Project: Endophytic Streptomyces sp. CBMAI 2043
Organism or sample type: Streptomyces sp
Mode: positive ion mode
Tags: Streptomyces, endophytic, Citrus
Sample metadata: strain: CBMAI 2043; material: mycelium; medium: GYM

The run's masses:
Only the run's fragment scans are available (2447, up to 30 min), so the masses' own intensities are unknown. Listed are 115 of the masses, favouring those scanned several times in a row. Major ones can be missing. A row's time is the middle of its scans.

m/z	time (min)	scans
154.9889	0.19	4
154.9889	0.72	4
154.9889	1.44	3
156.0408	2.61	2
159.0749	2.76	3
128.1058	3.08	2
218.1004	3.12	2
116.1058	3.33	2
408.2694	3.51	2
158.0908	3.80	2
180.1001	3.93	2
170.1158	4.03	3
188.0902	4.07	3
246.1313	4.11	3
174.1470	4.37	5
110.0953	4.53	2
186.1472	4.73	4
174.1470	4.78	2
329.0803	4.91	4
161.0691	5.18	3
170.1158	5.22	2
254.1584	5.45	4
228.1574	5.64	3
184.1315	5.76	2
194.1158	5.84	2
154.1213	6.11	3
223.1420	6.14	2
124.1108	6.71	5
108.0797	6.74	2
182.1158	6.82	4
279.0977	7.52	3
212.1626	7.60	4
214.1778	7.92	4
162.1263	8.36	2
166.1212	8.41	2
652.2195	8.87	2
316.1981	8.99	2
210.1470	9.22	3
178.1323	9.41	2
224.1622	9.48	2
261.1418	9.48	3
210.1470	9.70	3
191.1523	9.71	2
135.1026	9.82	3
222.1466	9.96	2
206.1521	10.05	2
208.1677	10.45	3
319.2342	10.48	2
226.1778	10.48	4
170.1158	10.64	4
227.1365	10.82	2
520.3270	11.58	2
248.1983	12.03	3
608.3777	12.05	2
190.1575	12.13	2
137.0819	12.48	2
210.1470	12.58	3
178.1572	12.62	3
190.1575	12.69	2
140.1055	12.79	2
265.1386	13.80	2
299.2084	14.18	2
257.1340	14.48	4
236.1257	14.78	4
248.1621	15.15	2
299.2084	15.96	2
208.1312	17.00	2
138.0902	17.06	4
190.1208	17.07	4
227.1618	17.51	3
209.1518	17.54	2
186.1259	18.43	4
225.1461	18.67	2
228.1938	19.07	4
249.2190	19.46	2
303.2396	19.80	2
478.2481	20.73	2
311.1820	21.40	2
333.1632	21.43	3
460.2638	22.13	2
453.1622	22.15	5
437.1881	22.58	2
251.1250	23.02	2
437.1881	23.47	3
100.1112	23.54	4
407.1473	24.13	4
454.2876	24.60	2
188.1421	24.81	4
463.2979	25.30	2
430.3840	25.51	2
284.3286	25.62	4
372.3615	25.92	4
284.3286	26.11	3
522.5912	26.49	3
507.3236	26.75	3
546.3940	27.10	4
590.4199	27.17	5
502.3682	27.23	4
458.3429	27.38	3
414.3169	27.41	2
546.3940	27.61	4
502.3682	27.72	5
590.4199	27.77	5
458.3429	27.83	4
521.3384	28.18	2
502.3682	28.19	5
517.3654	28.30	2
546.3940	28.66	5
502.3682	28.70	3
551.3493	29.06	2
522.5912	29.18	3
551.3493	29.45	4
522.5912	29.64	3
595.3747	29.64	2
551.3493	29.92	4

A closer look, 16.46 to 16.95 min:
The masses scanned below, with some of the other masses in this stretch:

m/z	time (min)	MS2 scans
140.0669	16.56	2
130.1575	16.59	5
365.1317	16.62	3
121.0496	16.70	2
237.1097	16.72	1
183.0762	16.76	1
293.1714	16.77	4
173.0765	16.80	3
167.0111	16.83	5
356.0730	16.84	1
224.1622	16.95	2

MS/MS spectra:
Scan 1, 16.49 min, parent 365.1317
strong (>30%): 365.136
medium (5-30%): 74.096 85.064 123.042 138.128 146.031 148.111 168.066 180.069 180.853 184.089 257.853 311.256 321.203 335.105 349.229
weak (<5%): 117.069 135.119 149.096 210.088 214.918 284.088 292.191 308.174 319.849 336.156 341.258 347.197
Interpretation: By mass alone: 168.066 C8H10NO3+, 138.128 C9H16N+, 117.069 C9H9+, 74.096 C4H12N+. No formula scored well. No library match.

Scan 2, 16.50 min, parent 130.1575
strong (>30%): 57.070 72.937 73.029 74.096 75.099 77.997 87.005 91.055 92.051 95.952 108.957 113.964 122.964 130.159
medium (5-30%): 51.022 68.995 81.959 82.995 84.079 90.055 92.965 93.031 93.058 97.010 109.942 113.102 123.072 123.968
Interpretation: Tentative composition C8H20N+. Some main peaks are unassigned, so the spectrum may be mixed.

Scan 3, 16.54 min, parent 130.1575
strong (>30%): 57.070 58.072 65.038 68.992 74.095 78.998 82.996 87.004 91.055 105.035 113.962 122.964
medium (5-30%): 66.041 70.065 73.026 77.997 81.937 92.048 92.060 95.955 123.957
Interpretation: Tentative composition C8H20N+. Some main peaks are unassigned, so the spectrum may be mixed.

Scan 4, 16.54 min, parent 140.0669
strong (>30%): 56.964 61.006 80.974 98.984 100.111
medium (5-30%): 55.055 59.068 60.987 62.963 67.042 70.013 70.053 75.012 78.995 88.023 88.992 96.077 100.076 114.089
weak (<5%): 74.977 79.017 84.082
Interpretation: Tentative composition C5H11NNaO2+. The call may need more than this one scan. Some main peaks are unassigned, so the spectrum may be mixed.

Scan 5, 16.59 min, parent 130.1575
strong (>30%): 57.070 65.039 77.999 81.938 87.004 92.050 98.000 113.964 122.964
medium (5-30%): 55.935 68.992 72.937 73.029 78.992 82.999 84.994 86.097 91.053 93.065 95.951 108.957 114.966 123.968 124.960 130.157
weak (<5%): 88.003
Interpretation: Tentative composition C8H20N+. A better scan would help confirm this. Some main peaks are unassigned, so the spectrum may be mixed.

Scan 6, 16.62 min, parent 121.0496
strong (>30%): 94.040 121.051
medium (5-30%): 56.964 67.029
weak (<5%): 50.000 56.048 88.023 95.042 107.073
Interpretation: Tentatively Purine, c1ncc2nc[nH]c2n1 (C5H4N4, [M+H]+). Confidence 0.69.
Assigned peaks: 67.029 C3H3N2+ loss of C2H2N2 | 94.040 C4H4N3+ loss of HCN | 121.051 precursor
Candidates for C5H4N4 [M+H]+, with the chance of each: 69% Purine, c1ncc2nc[nH]c2n1 | 3% 2,4,7,8-tetrazabicyclo[4.2.1]nona-1(8),2,4,6(9)-tetraene, C1=NC=Nc2cc1[nH]n2 | 28% something else

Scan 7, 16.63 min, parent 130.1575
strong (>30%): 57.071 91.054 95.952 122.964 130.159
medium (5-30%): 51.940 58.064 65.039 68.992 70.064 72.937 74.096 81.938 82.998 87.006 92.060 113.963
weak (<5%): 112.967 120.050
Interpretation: Tentative composition C8H20N+. Some main peaks are unassigned, so the spectrum may be mixed.

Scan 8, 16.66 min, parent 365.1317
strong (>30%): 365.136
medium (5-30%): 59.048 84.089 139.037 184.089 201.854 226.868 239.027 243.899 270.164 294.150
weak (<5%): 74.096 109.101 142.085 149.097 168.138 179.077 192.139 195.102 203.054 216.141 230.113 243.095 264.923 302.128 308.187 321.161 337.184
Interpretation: By mass alone: 168.138 C10H18NO+, 109.101 C8H13+, 74.096 C4H12N+, 59.048 C3H7O+. No formula scored well. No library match.

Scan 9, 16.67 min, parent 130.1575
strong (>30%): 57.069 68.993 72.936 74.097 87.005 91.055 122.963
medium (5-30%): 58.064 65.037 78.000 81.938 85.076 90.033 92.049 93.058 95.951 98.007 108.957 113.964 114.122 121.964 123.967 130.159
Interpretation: Tentative composition C8H20N+. Some main peaks are unassigned, so the spectrum may be mixed.

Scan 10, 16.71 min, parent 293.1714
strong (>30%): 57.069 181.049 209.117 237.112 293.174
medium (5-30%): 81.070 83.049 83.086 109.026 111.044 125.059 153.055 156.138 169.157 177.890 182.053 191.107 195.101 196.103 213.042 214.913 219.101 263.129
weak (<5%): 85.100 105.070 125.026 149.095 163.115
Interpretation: Tentative composition C17H25O4+. A better scan would help confirm this. Confidence 0.83.
Assigned peaks: 57.069 C4H9+ | 81.070 C6H9+ | 83.049 C5H7O+ | 83.086 C6H11+ | 105.070 C8H9+ | 111.044 C6H7O2+ | 153.055 C8H9O3+ | 181.049 C9H9O4+ | 191.107 C12H15O2+ | 195.101 C11H15O3+ loss of C6H10O | 209.117 C12H17O3+ loss of C5H8O | 219.101 C13H15O3+ loss of C4H10O | 237.112 C13H17O4+ loss of C4H8 | 263.129 C15H19O4+ loss of C2H6 | 293.174 precursor

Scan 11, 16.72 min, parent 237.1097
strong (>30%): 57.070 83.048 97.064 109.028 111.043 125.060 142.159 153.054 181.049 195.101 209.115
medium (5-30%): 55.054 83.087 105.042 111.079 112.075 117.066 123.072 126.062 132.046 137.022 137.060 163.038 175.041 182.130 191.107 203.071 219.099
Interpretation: Ion formula C13H17O4+; adduct and structure open. Confidence 0.91.
Assigned peaks: 55.054 C4H7+ | 57.070 C4H9+ | 109.028 C6H5O2+ | 111.043 C6H7O2+ | 125.060 C7H9O2+ | 137.060 C8H9O2+ | 153.054 C8H9O3+ loss of C5H8O | 163.038 C9H7O3+ loss of C4H10O | 181.049 C9H9O4+ loss of C4H8 | 191.107 C12H15O2+ loss of CH2O2 | 195.101 C11H15O3+ loss of C2H2O | 203.071 C12H11O3+
Candidates for C13H16O4 [M+H]+, with the chance of each: 38% COc1cc2c(cc1OC)C(=O)CC(C)(C)O2 | 11% 2-ethyl-5,7-dimethoxy-2,3-dihydrochromen-4-one, CCC1CC(=O)c2c(OC)cc(OC)cc2O1 | 51% something else

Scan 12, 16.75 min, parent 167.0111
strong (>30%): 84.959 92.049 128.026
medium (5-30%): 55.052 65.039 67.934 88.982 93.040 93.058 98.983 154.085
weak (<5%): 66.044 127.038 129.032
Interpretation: By mass alone: 92.049 C6H6N+. No formula scored well. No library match.

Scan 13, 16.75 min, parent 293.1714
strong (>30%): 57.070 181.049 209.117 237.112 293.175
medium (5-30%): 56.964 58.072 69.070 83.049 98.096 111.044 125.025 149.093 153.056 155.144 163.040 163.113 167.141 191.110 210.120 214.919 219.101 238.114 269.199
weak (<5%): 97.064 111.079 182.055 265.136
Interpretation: Tentative composition C17H25O4+. A better scan would help confirm this. Confidence 0.87.
Assigned peaks: 57.070 C4H9+ | 69.070 C5H9+ | 83.049 C5H7O+ | 97.064 C6H9O+ | 111.044 C6H7O2+ | 163.040 C9H7O3+ | 163.113 C11H15O+ | 181.049 C9H9O4+ | 209.117 C12H17O3+ loss of C5H8O | 219.101 C13H15O3+ loss of C4H10O | 237.112 C13H17O4+ loss of C4H8 | 293.175 precursor

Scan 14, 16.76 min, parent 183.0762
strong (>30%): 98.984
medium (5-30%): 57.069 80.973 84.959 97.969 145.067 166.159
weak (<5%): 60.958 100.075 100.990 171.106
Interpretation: Tentatively Triethyl phosphate, CCOP(=O)(OCC)OCC or a related isomer (C6H15O4P, [M+H]+). Confidence 0.64. Class: Organic phosphoric acids and derivatives.
Assigned peaks: 57.069 C4H9+ | 80.973 H2O3P+ | 98.984 H4O4P+ loss of C6H12
Candidates for C6H15O4P [M+H]+, with the chance of each: 38% Triethyl phosphate, CCOP(=O)(OCC)OCC | 62% something else

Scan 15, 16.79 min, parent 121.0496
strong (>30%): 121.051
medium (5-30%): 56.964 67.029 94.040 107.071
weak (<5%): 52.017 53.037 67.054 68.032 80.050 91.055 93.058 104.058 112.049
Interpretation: C5H5N4+; most likely C5H4N4 as [M+H]+. No structure assigned. The call may need more than this one scan. Confidence 0.70.
Assigned peaks: 67.029 C3H3N2+ loss of C2H2N2 | 94.040 C4H4N3+ loss of HCN | 121.051 precursor
Candidates for C5H4N4 [M+H]+, with the chance of each: 51% Purine, c1ncc2nc[nH]c2n1 | 49% something else

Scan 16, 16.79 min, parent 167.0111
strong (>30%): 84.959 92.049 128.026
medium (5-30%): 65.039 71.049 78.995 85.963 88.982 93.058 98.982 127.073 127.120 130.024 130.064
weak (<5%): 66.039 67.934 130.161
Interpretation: By mass alone: 92.049 C6H6N+. No formula scored well. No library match.

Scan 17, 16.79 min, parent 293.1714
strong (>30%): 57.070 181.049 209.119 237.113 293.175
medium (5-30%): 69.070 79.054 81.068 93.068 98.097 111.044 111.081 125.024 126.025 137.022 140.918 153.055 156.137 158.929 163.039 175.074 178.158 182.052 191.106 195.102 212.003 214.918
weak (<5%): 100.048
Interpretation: Ion formula C17H25O4+; adduct and structure open. A better scan would help confirm this. Confidence 0.91.
Assigned peaks: 57.070 C4H9+ | 69.070 C5H9+ | 79.054 C6H7+ | 111.044 C6H7O2+ | 111.081 C7H11O+ | 125.024 C6H5O3+ | 153.055 C8H9O3+ | 163.039 C9H7O3+ | 181.049 C9H9O4+ | 191.106 C12H15O2+ | 195.102 C11H15O3+ loss of C6H10O | 237.113 C13H17O4+ loss of C4H8 | 293.175 precursor

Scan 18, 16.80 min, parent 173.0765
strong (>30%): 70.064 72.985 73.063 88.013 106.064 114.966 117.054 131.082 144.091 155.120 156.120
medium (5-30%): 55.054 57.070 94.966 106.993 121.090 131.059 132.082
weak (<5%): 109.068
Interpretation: By mass alone: 57.070 C4H9+. No formula scored well. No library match.

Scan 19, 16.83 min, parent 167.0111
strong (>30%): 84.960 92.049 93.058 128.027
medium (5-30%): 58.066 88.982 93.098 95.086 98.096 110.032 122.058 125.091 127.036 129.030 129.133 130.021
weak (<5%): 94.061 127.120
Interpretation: By mass alone: 92.049 C6H6N+. No formula scored well. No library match.

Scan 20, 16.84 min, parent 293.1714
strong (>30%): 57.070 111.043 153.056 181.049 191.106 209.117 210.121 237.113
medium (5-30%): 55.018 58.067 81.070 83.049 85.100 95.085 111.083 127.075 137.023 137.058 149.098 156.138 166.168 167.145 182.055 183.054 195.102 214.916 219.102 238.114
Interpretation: Tentative composition C17H25O4+. A better scan would help confirm this. Confidence 0.90.
Assigned peaks: 55.018 C3H3O+ | 57.070 C4H9+ | 81.070 C6H9+ | 83.049 C5H7O+ | 95.085 C7H11+ | 127.075 C7H11O2+ | 137.023 C7H5O3+ | 181.049 C9H9O4+ | 191.106 C12H15O2+ | 195.102 C11H15O3+ loss of C6H10O | 209.117 C12H17O3+ loss of C5H8O | 219.102 C13H15O3+ loss of C4H10O | 237.113 C13H17O4+ loss of C4H8

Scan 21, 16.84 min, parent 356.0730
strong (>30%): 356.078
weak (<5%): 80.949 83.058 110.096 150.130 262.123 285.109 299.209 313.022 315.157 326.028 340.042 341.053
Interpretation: Tentative composition C16H14ClF3N3O+. A better scan would help confirm this.

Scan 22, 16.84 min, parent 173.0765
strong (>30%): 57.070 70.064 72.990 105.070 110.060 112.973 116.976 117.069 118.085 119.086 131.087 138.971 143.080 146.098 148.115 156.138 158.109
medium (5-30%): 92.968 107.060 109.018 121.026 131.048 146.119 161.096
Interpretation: By mass alone: 57.070 C4H9+. No formula scored well. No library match.

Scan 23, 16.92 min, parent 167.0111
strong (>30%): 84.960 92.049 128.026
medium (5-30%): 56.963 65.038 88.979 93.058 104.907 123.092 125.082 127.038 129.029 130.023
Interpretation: By mass alone: 92.049 C6H6N+. No formula scored well. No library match.

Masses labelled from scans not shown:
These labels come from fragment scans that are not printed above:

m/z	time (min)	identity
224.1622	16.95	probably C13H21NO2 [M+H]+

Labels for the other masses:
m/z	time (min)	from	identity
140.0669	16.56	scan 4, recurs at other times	tentatively C5H11NNaO2+ (the spectrum may be mixed) (perhaps background, or a peak's tail)
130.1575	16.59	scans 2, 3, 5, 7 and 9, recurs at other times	tentatively C8H20N+ (the spectrum may be mixed) (perhaps background, or a peak's tail)
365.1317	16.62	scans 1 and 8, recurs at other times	unknown (perhaps background, or a peak's tail)
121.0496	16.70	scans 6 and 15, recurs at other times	tentatively Purine, C5H4N4 [M+H]+ (perhaps background, or a peak's tail)
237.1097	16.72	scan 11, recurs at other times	C13H17O4+ (perhaps background, or a peak's tail)
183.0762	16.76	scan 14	tentatively Triethyl phosphate or an isomer, C6H15O4P [M+H]+, usually a lab contaminant
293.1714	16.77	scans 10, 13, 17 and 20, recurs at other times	tentatively C17H25O4+ (perhaps background, or a peak's tail)
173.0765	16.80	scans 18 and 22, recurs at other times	unknown (perhaps background, or a peak's tail)
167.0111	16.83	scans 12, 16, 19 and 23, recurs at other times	unknown (perhaps background, or a peak's tail)
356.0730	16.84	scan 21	tentatively C16H14ClF3N3O+